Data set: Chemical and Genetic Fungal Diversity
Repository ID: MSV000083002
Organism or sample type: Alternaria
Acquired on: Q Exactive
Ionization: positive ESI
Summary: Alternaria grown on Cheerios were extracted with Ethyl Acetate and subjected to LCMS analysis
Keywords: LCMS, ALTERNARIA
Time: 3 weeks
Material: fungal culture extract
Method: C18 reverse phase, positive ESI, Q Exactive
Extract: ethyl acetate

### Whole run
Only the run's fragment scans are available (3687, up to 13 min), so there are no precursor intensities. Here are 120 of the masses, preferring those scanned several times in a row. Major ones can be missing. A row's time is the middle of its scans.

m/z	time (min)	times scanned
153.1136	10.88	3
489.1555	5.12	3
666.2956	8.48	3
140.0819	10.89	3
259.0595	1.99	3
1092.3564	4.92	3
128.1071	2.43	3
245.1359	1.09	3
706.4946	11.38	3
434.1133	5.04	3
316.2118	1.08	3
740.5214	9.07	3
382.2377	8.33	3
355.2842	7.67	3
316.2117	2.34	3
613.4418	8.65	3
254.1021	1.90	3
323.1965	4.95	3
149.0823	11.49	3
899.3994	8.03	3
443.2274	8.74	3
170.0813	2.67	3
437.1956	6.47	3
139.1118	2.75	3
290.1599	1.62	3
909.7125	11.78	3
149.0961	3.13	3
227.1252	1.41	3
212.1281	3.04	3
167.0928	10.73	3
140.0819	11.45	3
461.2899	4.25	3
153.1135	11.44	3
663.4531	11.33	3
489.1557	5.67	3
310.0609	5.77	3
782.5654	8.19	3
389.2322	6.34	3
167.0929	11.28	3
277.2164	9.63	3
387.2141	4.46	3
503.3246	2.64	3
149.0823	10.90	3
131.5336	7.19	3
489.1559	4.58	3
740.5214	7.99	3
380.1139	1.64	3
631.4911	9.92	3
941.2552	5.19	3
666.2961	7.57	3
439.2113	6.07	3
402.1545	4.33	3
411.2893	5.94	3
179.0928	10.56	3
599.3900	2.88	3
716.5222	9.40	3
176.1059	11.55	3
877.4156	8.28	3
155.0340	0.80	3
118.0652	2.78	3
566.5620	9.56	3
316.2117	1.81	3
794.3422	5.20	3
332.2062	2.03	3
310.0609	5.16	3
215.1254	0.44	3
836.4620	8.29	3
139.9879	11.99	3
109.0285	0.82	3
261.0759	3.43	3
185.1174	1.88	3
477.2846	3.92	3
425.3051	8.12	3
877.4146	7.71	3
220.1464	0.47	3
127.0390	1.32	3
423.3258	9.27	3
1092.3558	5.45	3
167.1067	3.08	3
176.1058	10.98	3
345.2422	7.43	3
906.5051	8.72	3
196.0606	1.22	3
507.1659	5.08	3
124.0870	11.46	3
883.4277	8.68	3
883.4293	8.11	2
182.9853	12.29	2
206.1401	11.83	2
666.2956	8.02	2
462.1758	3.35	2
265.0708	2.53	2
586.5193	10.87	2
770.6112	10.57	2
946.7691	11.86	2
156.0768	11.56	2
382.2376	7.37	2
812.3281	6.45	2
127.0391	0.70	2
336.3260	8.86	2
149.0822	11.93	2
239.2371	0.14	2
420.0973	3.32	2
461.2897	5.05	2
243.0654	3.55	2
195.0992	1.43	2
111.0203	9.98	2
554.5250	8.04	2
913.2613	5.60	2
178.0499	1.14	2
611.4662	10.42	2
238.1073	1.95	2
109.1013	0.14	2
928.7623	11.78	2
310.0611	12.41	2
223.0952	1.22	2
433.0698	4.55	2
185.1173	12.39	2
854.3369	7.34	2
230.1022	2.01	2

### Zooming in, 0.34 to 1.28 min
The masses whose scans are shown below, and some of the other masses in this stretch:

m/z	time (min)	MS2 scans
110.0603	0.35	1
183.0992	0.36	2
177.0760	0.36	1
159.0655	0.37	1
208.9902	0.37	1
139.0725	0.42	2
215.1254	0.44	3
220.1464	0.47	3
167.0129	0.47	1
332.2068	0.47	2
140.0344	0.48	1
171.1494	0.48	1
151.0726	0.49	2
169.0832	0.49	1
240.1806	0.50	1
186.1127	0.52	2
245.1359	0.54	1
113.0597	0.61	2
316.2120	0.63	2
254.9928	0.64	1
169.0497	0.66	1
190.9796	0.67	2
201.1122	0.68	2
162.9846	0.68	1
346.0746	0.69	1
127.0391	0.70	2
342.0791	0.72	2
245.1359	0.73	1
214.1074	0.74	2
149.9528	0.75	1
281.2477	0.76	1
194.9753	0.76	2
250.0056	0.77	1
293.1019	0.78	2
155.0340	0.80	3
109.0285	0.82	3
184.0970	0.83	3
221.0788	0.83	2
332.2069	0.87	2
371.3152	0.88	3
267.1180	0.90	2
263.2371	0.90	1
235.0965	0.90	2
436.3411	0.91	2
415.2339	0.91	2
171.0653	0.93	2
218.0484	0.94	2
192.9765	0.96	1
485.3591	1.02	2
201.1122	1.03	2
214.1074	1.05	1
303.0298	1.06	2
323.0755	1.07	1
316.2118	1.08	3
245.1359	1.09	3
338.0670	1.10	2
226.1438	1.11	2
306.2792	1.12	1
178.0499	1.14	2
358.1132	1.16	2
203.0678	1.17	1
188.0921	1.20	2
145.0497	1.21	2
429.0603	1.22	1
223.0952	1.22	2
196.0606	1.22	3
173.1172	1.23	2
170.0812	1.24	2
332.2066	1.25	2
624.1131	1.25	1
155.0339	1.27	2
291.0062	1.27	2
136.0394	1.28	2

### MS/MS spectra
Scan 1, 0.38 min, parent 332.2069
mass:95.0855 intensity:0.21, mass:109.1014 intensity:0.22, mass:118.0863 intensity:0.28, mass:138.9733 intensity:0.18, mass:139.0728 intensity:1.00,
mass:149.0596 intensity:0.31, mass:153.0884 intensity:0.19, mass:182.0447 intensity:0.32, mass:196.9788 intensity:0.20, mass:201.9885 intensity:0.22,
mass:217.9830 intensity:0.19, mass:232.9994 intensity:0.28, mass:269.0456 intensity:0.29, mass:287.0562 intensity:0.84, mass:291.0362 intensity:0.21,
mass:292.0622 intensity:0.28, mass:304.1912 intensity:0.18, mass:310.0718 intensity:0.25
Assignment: Ion formula probably C16H30NO6+. This scan alone may not settle the call.

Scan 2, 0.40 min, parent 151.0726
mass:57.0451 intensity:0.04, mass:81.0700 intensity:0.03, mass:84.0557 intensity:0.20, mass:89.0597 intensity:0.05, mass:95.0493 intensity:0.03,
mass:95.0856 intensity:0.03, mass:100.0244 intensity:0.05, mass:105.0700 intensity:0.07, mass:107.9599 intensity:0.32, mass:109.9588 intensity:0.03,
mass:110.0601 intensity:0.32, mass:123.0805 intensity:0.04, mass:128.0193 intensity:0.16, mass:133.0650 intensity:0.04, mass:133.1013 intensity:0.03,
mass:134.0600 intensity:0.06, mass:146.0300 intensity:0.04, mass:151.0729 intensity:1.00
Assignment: Fragments with one fitting formula: 110.0601 C6H8NO+, 95.0856 C7H11+, 95.0493 C6H7O+, 89.0597 C4H9O2+, 84.0557 C3H6N3+, 81.0700 C6H9+, 57.0451 C2H5N2+. No confident formula. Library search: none.

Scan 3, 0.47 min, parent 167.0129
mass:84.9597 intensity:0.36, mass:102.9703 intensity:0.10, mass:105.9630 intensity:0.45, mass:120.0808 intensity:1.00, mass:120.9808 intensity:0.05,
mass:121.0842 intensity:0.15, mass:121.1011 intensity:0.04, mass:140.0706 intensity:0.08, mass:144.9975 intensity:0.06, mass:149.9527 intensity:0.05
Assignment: Reads as inorganic or metal-containing ion. This scan alone may not settle the call. (p = 0.78)

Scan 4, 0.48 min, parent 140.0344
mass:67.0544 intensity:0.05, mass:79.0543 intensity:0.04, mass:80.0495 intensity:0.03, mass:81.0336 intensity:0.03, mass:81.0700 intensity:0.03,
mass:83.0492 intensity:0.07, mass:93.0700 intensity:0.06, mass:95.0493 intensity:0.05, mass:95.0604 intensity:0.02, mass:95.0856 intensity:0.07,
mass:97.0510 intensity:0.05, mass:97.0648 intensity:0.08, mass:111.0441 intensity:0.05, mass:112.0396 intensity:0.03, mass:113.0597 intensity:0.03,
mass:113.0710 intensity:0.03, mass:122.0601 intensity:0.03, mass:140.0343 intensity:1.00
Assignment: Ion formula probably C6H6NO3+. This scan alone may not settle the call.

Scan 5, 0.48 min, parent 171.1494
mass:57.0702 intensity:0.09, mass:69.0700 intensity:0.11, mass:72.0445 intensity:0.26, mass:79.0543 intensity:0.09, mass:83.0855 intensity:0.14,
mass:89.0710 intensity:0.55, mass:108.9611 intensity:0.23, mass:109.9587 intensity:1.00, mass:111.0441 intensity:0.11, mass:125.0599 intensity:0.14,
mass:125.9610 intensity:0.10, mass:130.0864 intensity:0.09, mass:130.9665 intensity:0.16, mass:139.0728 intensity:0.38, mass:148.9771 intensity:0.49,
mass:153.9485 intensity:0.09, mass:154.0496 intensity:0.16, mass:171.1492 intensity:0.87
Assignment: Ion formula probably C9H19N2O+. This scan alone may not settle the call. Much of the strong signal is not assigned to this ion.

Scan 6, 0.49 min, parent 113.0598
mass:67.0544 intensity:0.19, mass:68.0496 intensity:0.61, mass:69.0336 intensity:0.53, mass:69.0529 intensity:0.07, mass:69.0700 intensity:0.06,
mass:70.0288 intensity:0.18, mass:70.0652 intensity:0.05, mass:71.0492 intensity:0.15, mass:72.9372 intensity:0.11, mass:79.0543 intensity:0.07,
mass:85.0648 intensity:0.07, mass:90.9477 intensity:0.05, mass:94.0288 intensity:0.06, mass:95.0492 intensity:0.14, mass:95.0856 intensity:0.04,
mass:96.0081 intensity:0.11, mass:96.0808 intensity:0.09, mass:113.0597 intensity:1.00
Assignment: Composition C6H9O2+; not identified further.

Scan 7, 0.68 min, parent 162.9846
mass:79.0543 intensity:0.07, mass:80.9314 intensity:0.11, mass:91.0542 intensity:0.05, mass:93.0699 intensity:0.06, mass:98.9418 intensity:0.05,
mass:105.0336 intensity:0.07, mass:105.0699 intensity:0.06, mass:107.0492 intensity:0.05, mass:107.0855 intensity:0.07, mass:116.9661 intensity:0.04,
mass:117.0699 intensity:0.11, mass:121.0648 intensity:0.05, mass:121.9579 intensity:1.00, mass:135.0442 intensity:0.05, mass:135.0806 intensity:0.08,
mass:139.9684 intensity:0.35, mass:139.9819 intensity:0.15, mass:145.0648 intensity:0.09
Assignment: No confident formula. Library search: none.

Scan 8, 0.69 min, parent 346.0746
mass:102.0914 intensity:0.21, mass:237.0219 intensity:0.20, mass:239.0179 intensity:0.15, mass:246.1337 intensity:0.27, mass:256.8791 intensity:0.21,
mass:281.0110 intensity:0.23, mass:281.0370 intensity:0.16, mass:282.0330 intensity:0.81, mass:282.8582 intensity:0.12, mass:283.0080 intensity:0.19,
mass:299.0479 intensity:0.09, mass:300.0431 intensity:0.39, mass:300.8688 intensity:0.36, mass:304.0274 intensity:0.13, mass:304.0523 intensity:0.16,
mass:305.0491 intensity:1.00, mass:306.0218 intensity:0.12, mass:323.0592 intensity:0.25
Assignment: Neutral losses: C3H6 to 304.0274. Fragments with one fitting formula: 102.0914 C5H12NO+. No confident formula. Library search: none.

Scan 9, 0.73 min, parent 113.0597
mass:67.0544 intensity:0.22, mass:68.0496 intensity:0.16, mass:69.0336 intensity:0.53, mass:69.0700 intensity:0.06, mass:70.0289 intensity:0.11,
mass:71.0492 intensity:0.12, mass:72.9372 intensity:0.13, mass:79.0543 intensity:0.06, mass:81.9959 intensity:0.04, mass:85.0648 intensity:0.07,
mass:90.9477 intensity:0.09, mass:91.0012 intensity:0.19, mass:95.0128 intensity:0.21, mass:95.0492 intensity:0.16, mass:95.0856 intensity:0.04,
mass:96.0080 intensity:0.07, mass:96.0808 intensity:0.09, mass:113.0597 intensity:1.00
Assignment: Composition C6H9O2+; not identified further. (p = 1.00).
Assigned peaks: 113.0597: C6H9O2+ (precursor); 95.0492: C6H7O+ (H2O lost); 85.0648: C5H9O+ (CO lost); 71.0492: C4H7O+ (C2H2O lost); 69.0700: C5H9+ (CO2 lost); 69.0336: C4H5O+ (C2H4O lost); 67.0544: C5H7+ (CH2O2 lost)
Chance of each structure for C6H10O3 [M+H-H2O]+: (Hydroxyethyl)methacrylate, C=C(C)C(=O)OCCO: 14%; none of these: 86%

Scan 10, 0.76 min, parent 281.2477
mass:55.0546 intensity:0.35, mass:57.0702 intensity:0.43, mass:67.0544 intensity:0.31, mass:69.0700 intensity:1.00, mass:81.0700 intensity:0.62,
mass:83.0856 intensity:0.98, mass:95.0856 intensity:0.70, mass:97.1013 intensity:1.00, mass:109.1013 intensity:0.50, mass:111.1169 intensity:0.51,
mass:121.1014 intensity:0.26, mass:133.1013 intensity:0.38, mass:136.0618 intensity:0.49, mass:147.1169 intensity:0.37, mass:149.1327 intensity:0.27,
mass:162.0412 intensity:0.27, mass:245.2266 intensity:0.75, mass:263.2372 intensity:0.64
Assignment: Composition C18H33O2+; not identified further. (p = 1.00). Class: Fatty Acyls.
Assigned peaks: 263.2372: C18H31O+ (H2O lost); 245.2266: C18H29+ (2 H2O lost); 149.1327: C11H17+; 147.1169: C11H15+; 133.1013: C10H13+; 121.1014: C9H13+; 111.1169: C8H15+; 109.1013: C8H13+; 97.1013: C7H13+; 95.0856: C7H11+; 83.0856: C6H11+; 81.0700: C6H9+; 69.0700: C5H9+; 67.0544: C5H7+; 57.0702: C4H9+; 55.0546: C4H7+

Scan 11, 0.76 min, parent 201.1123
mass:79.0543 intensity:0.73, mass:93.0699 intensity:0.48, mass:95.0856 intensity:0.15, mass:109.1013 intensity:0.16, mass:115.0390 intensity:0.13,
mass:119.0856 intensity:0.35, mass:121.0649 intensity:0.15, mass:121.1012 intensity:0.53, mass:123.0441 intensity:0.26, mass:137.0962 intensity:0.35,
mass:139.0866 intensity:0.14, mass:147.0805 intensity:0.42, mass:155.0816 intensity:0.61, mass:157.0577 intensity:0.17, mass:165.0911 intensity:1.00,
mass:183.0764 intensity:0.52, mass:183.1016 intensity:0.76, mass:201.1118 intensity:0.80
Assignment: Ion formula probably C10H17O4+. (p = 0.89).
Assigned peaks: 201.1118: C10H17O4+ (precursor); 183.1016: C10H15O3+ (H2O lost); 165.0911: C10H13O2+ (2 H2O lost); 147.0805: C10H11O+ (3 H2O lost); 137.0962: C9H13O+ (CH2O2 + H2O lost); 123.0441: C7H7O2+; 121.1012: C9H13+ (CH4O4 lost); 121.0649: C8H9O+; 119.0856: C9H11+; 115.0390: C5H7O3+ (C5H10O lost); 109.1013: C8H13+ (C2H4O4 lost); 95.0856: C7H11+; 93.0699: C7H9+; 79.0543: C6H7+

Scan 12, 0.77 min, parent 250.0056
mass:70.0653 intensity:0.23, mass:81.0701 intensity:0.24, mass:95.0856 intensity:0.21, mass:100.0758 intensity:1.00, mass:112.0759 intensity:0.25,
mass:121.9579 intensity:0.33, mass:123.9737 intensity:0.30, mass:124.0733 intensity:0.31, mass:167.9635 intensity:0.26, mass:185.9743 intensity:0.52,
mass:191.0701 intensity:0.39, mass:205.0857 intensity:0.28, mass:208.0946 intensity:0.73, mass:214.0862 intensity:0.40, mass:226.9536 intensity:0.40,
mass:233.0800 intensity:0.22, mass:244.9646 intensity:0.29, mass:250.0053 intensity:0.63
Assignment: No confident formula. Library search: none.

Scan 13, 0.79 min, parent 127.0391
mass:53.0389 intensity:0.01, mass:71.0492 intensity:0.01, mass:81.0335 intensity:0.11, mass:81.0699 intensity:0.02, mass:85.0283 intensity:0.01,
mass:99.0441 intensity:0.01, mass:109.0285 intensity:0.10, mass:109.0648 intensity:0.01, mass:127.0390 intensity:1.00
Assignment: Composition C6H7O3+; not identified further. (p = 1.00).
Assigned peaks: 127.0390: C6H7O3+ (precursor); 109.0285: C6H5O2+ (H2O lost); 99.0441: C5H7O2+ (CO lost); 85.0283: C4H5O2+ (C2H2O lost); 81.0335: C5H5O+ (CH2O2 lost); 71.0492: C4H7O+ (C2O2 lost); 53.0389: C4H5+ (C2H2O3 lost)

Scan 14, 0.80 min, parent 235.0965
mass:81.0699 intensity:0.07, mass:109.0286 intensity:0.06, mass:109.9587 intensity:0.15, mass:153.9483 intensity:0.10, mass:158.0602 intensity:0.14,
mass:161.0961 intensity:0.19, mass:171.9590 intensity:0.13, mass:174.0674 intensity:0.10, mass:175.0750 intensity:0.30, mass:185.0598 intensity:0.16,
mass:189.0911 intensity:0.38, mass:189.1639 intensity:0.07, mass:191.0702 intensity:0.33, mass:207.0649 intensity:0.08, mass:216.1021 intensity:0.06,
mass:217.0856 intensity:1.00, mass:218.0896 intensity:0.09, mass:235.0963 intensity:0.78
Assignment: Ion C13H15O4+, likely [M+H]+ of C13H14O4; structure open. (p = 0.81).
Assigned peaks: 235.0963: C13H15O4+ (precursor); 217.0856: C13H13O3+ (H2O lost); 207.0649: C11H11O4+ (C2H4 lost); 191.0702: C11H11O3+ (C2H4O lost); 189.0911: C12H13O2+ (CH2O2 lost); 185.0598: C12H9O2+; 175.0750: C11H11O2+ (C2H4O2 lost); 161.0961: C11H13O+ (C2H2O3 lost); 109.0286: C6H5O2+; 81.0699: C6H9+

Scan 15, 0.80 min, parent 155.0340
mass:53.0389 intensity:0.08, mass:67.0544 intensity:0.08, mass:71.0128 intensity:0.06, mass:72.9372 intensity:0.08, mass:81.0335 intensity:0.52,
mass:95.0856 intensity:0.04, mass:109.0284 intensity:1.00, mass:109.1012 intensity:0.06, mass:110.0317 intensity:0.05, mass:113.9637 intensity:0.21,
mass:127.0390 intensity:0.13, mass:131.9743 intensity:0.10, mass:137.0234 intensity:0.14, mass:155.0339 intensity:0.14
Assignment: Ion C7H7O4+, likely [M+H]+ of C7H6O4; structure open. (p = 0.83).
Assigned peaks: 155.0339: C7H7O4+ (precursor); 137.0234: C7H5O3+ (H2O lost); 127.0390: C6H7O3+ (CO lost); 109.0284: C6H5O2+ (CH2O2 lost); 81.0335: C5H5O+ (C2H2O3 lost); 71.0128: C3H3O2+ (C4H4O2 lost); 67.0544: C5H7+ (C2O4 lost); 53.0389: C4H5+

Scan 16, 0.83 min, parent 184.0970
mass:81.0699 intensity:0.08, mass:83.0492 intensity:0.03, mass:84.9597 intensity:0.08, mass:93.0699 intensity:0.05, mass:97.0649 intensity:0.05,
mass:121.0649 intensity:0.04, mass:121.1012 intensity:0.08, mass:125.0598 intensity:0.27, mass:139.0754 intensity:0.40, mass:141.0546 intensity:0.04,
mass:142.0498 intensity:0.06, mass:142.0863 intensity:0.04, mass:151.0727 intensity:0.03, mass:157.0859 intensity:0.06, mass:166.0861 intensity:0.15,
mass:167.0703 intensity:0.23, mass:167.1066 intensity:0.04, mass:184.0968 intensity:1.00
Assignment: Ion C9H14NO3+, likely [M+H]+ of C9H13NO3; structure open. (p = 0.91).
Assigned peaks: 184.0968: C9H14NO3+ (precursor); 167.0703: C9H11O3+ (NH3 lost); 166.0861: C9H12NO2+ (H2O lost); 157.0859: C8H13O3+ (HCN lost); 142.0863: C7H12NO2+ (C2H2O lost); 142.0498: C6H8NO3+ (C3H6 lost); 141.0546: C7H9O3+ (C2H5N lost); 139.0754: C8H11O2+ (CH3NO lost); 125.0598: C7H9O2+ (C2H5NO lost); 121.0649: C8H9O+ (CH5NO2 lost); 97.0649: C6H9O+ (C3H5NO2 lost); 93.0699: C7H9+ (C2H5NO3 lost); 83.0492: C5H7O+; 81.0699: C6H9+
Chance of each structure for C9H13NO3 [M+H]+: 3-Aipta, CC(=O)C1=C(O)C(C(C)C)NC1=O: 20%; none of these: 80%

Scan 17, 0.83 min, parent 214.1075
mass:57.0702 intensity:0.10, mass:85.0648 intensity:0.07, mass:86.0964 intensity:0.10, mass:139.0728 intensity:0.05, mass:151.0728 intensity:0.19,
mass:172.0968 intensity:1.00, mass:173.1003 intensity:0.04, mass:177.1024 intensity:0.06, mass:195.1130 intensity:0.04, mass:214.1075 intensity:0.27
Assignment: Composition C10H16NO4+; not identified further. (p = 1.00).
Assigned peaks: 214.1075: C10H16NO4+ (precursor); 172.0968: C8H14NO3+ (C2H2O lost); 86.0964: C5H12N+; 85.0648: C5H9O+; 57.0702: C4H9+

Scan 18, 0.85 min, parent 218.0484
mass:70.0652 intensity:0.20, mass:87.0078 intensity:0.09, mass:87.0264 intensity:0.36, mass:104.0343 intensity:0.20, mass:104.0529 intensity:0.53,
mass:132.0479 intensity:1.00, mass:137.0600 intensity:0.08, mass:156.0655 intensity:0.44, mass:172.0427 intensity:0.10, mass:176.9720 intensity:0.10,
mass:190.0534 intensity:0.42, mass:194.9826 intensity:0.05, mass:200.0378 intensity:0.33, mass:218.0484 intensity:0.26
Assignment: Ion formula probably C8H12NO4S+. (p = 0.78).
Assigned peaks: 218.0484: C8H12NO4S+ (precursor); 200.0378: C8H10NO3S+ (H2O lost); 190.0534: C7H12NO3S+ (CO lost); 172.0427: C7H10NO2S+ (CH2O2 lost); 156.0655: C7H10NO3+ (CH2OS lost); 137.0600: C8H9O2+ (H3NO2S lost); 132.0479: C5H10NOS+ (C3H2O3 lost); 104.0529: C4H10NS+; 104.0343: C3H6NO3+; 87.0264: C4H7S+; 87.0078: C3H3O3+; 70.0652: C4H8N+

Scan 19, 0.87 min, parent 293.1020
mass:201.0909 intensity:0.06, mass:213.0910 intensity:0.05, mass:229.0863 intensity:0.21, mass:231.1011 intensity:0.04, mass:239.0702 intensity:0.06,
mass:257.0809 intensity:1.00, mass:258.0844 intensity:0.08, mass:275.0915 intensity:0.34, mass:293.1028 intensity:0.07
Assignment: C15H16O6, seen as [M+H]+. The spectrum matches Altenuene, COc1cc(O)c2c(c1)C1=CC(O)C(O)CC1(C)OC2=O (MSI level 2).
Assigned peaks: 293.1028: C15H17O6+ (precursor); 275.0915: C15H15O5+ (H2O lost); 257.0809: C15H13O4+ (2 H2O lost); 239.0702: C15H11O3+ (3 H2O lost); 231.1011: C14H15O3+ (CH2O3 lost); 229.0863: C14H13O3+ (CH2O2 + H2O lost); 213.0910: C14H13O2+ (CH4O4 lost)

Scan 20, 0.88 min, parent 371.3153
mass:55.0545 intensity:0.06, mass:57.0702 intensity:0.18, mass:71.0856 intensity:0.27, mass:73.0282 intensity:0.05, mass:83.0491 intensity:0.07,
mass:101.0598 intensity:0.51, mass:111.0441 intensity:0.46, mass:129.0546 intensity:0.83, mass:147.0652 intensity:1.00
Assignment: Neutral formula C22H42O4 ([M+H]+); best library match Di(2-ethylhexyl) adipate, SMILES CCCCC(CC)COC(=O)CCCCC(=O)OCC(CC)CCCC. Stereochemistry is not determined.
Assigned peaks: 147.0652: C6H11O4+; 129.0546: C6H9O3+; 111.0441: C6H7O2+; 101.0598: C5H9O2+; 71.0856: C5H11+; 57.0702: C4H9+; 55.0545: C4H7+

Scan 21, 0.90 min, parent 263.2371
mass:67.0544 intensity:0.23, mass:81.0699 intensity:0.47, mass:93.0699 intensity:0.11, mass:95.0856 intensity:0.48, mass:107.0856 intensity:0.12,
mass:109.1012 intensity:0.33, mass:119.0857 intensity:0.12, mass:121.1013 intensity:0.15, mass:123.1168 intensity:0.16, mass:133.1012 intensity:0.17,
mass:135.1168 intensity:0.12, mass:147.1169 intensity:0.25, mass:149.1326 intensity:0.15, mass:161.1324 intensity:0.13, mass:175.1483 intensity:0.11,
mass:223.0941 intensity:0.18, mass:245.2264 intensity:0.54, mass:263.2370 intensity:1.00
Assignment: Composition C18H31O+; not identified further. (p = 1.00).
Assigned peaks: 263.2370: C18H31O+ (precursor); 245.2264: C18H29+ (H2O lost); 175.1483: C13H19+ (C5H12O lost); 161.1324: C12H17+; 149.1326: C11H17+; 147.1169: C11H15+; 135.1168: C10H15+; 133.1012: C10H13+; 123.1168: C9H15+; 121.1013: C9H13+; 119.0857: C9H11+; 109.1012: C8H13+; 107.0856: C8H11+; 95.0856: C7H11+; 93.0699: C7H9+; 81.0699: C6H9+; 67.0544: C5H7+

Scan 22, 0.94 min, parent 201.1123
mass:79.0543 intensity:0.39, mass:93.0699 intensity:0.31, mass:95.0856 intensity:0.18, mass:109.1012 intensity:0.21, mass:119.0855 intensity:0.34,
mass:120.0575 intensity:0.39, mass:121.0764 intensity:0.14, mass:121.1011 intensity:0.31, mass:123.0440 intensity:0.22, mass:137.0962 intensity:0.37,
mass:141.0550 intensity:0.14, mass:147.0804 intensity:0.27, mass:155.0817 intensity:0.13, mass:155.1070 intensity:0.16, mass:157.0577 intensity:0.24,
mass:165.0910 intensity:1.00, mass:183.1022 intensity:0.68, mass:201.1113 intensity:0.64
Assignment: Composition C10H17O4+; not identified further. (p = 0.99).
Assigned peaks: 201.1113: C10H17O4+ (precursor); 183.1022: C10H15O3+ (H2O lost); 165.0910: C10H13O2+ (2 H2O lost); 155.1070: C9H15O2+ (CH2O2 lost); 147.0804: C10H11O+ (3 H2O lost); 141.0550: C7H9O3+ (C3H8O lost); 137.0962: C9H13O+ (CH2O2 + H2O lost); 123.0440: C7H7O2+; 121.1011: C9H13+ (CH4O4 lost); 120.0575: C8H8O+•; 119.0855: C9H11+; 109.1012: C8H13+ (C2H4O4 lost); 95.0856: C7H11+; 93.0699: C7H9+; 79.0543: C6H7+

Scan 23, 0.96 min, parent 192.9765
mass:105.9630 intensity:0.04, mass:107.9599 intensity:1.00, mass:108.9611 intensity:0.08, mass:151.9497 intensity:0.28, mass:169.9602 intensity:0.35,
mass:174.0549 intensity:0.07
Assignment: Reads as inorganic or metal-containing ion. (p = 0.80)

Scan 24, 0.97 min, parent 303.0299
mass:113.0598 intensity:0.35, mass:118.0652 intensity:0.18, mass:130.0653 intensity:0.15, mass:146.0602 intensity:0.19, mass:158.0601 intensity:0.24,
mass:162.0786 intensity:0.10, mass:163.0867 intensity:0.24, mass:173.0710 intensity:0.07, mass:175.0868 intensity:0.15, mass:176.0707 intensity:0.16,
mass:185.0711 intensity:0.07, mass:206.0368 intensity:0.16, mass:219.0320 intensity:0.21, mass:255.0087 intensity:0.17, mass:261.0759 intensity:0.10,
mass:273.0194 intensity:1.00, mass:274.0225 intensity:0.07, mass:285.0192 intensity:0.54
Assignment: Ion C12H13Cl2N2O3+, likely [M+H]+ of C12H12Cl2N2O3; structure open. (p = 0.92).
Assigned peaks: 285.0192: C12H11Cl2N2O2+ (H2O lost); 273.0194: C11H11Cl2N2O2+ (CH2O lost); 255.0087: C11H9Cl2N2O+ (CH4O2 lost); 219.0320: C11H8ClN2O+; 206.0368: C11H9ClNO+ (CH4ClNO2 lost); 185.0711: C11H9N2O+; 176.0707: C10H10NO2+; 175.0868: C10H11N2O+; 173.0710: C10H9N2O+; 163.0867: C9H11N2O+; 162.0786: C9H10N2O+•; 158.0601: C10H8NO+; 146.0602: C9H8NO+; 130.0653: C9H8N+; 118.0652: C8H8N+; 113.0598: C6H9O2+

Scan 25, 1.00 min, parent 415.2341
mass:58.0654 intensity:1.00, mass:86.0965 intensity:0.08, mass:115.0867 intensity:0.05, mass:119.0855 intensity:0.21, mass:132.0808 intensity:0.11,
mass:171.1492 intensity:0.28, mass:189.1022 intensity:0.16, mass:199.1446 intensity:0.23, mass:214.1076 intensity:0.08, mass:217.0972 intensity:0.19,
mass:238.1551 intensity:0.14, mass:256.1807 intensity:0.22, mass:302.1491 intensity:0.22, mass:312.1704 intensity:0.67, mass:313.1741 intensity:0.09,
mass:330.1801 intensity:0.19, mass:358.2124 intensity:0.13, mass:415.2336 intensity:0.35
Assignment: [M+H]+ of C22H30N4O4. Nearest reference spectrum Tentoxin, CC(C)CC1NC(=O)C(C)N(C)C(=O)CNC(=O)C(=Cc2ccccc2)N(C)C1=O; the fit is partial, so an isomer is as likely.
Assigned peaks: 415.2336: C22H31N4O4+ (precursor); 358.2124: C20H28N3O3+ (C2H3NO lost); 312.1704: C18H22N3O2+; 302.1491: C16H20N3O3+; 256.1807: C16H22N3+; 238.1551: C12H20N3O2+; 217.0972: C12H13N2O2+; 199.1446: C10H19N2O2+; 189.1022: C11H13N2O+; 171.1492: C9H19N2O+; 132.0808: C9H10N+; 115.0867: C5H11N2O+; 86.0965: C5H12N+; 58.0654: C3H8N+

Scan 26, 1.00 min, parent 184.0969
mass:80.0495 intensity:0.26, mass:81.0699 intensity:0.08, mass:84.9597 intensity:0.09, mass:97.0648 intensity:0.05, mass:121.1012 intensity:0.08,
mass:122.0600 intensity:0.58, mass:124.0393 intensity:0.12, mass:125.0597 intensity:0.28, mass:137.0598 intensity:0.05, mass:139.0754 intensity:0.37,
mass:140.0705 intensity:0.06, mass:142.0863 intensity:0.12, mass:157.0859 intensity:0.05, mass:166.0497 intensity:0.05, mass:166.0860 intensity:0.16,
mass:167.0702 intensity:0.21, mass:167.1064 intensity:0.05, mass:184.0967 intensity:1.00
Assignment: Composition C9H14NO3+; not identified further. (p = 0.99).
Assigned peaks: 184.0967: C9H14NO3+ (precursor); 167.0702: C9H11O3+ (NH3 lost); 166.0860: C9H12NO2+ (H2O lost); 157.0859: C8H13O3+ (HCN lost); 142.0863: C7H12NO2+ (C2H2O lost); 140.0705: C7H10NO2+ (C2H4O lost); 139.0754: C8H11O2+ (CH3NO lost); 137.0598: C8H9O2+ (CH5NO lost); 125.0597: C7H9O2+ (C2H5NO lost); 124.0393: C6H6NO2+ (C3H8O lost); 122.0600: C7H8NO+ (C2H6O2 lost); 97.0648: C6H9O+ (C3H5NO2 lost); 81.0699: C6H9+; 80.0495: C5H6N+

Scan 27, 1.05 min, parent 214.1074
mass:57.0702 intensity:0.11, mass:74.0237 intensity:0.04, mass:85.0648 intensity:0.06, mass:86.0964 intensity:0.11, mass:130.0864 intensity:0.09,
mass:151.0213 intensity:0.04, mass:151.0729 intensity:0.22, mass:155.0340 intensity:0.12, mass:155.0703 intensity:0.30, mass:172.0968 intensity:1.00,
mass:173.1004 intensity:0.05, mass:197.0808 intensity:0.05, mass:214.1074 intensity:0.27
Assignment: Composition C10H16NO4+; not identified further. (p = 1.00).
Assigned peaks: 214.1074: C10H16NO4+ (precursor); 197.0808: C10H13O4+ (NH3 lost); 172.0968: C8H14NO3+ (C2H2O lost); 155.0703: C8H11O3+ (C2H5NO lost); 155.0340: C7H7O4+ (C3H9N lost); 130.0864: C6H12NO2+ (C4H4O2 lost); 86.0964: C5H12N+; 85.0648: C5H9O+; 74.0237: C2H4NO2+; 57.0702: C4H9+

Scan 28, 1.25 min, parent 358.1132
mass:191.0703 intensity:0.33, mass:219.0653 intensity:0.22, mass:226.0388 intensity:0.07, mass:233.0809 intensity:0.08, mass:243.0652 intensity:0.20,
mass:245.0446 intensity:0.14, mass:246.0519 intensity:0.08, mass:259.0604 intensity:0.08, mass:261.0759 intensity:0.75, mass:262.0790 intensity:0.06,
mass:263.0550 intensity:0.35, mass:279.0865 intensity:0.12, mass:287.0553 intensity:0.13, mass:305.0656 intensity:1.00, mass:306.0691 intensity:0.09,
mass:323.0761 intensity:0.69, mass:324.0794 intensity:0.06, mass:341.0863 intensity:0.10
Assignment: Ion C15H20NO9+, likely [M+NH4]+ of C15H16O9; structure open. (p = 0.99).
Assigned peaks: 341.0863: C15H17O9+ (NH3 lost); 323.0761: C15H15O8+ (H2O + NH3 lost); 305.0656: C15H13O7+ (2 H2O + NH3 lost); 287.0553: C15H11O6+; 279.0865: C14H15O6+ (CH5NO3 lost); 263.0550: C13H11O6+; 261.0759: C14H13O5+; 259.0604: C14H11O5+; 245.0446: C13H9O5+; 243.0652: C14H11O4+; 233.0809: C13H13O4+; 219.0653: C12H11O4+; 191.0703: C11H11O3+

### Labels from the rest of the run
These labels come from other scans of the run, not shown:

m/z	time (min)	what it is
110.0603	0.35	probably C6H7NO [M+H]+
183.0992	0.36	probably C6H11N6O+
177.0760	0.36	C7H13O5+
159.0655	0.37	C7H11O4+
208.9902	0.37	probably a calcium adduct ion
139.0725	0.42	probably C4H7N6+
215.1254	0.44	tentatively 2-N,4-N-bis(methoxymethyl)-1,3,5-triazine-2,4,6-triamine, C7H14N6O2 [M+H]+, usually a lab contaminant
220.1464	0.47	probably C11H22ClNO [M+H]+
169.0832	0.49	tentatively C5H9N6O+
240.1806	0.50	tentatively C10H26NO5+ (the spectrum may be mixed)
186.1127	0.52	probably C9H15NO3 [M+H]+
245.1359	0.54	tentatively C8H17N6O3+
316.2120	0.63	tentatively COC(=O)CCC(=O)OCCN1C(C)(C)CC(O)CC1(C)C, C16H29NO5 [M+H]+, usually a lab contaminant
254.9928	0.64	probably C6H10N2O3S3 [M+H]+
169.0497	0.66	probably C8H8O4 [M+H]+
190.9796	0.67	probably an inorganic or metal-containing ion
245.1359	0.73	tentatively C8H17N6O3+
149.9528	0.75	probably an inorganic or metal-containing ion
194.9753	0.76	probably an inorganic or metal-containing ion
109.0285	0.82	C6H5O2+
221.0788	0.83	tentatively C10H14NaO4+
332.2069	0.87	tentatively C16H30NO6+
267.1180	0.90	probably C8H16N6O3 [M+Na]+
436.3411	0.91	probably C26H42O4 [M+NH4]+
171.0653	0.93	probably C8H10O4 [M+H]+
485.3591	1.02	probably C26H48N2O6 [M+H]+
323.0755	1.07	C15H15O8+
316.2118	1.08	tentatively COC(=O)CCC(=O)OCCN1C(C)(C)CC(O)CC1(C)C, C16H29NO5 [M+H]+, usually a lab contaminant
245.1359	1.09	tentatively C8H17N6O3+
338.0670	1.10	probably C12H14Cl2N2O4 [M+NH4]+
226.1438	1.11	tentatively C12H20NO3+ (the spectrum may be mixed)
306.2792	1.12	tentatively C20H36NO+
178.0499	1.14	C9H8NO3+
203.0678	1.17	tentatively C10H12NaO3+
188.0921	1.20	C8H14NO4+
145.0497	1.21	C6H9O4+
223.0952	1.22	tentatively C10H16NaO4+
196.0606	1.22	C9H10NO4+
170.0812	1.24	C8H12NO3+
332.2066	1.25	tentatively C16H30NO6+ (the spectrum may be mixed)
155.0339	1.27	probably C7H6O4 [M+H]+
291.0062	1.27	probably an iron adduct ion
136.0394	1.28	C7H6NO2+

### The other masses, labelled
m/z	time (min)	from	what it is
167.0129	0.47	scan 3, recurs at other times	probably an inorganic or metal-containing ion (perhaps background, or a peak's tail)
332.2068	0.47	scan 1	tentatively C16H30NO6+
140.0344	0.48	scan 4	tentatively C6H6NO3+
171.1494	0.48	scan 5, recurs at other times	tentatively C9H19N2O+ (the spectrum may be mixed) (perhaps background, or a peak's tail)
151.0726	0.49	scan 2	unknown
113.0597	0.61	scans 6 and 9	probably C6H9O2+
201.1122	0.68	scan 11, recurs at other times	tentatively C10H17O4+ (perhaps background, or a peak's tail)
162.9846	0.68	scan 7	unknown
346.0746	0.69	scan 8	unknown
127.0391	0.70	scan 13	C6H7O3+
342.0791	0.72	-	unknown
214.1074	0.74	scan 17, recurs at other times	C10H16NO4+ (perhaps background, or a peak's tail)
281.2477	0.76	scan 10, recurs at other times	C18H33O2+ (perhaps background, or a peak's tail)
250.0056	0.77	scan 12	unknown
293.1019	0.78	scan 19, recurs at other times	putatively Altenuene, C15H16O6 [M+H]+ (perhaps background, or a peak's tail)
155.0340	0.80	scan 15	probably C7H6O4 [M+H]+
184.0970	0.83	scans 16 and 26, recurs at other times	probably C9H13NO3 [M+H]+ (perhaps background, or a peak's tail)
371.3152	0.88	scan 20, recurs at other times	putatively Di(2-ethylhexyl) adipate, C22H42O4 [M+H]+, usually a lab contaminant (perhaps background, or a peak's tail)
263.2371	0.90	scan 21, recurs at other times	C18H31O+ (perhaps background, or a peak's tail)
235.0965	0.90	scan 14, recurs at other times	probably C13H14O4 [M+H]+ (perhaps background, or a peak's tail)
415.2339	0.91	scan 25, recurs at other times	tentatively Tentoxin or an isomer, C22H30N4O4 [M+H]+ (perhaps background, or a peak's tail)
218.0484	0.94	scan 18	tentatively C8H12NO4S+
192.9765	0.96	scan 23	probably an inorganic or metal-containing ion
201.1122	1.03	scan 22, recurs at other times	C10H17O4+ (perhaps background, or a peak's tail)
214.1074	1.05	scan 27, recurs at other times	C10H16NO4+ (perhaps background, or a peak's tail)
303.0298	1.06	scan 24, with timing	probably [M+H-H2O]+ of the molecule that gives 338.0670 (C12H14Cl2N2O4)
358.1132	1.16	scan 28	probably C15H16O9 [M+NH4]+
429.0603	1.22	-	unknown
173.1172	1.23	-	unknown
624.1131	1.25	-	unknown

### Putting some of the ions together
- At 1.10 min, 2 masses probably come from one molecule, C12H14Cl2N2O4: 338.0670 [M+NH4]+ and 303.0298 [M+H-H2O]+.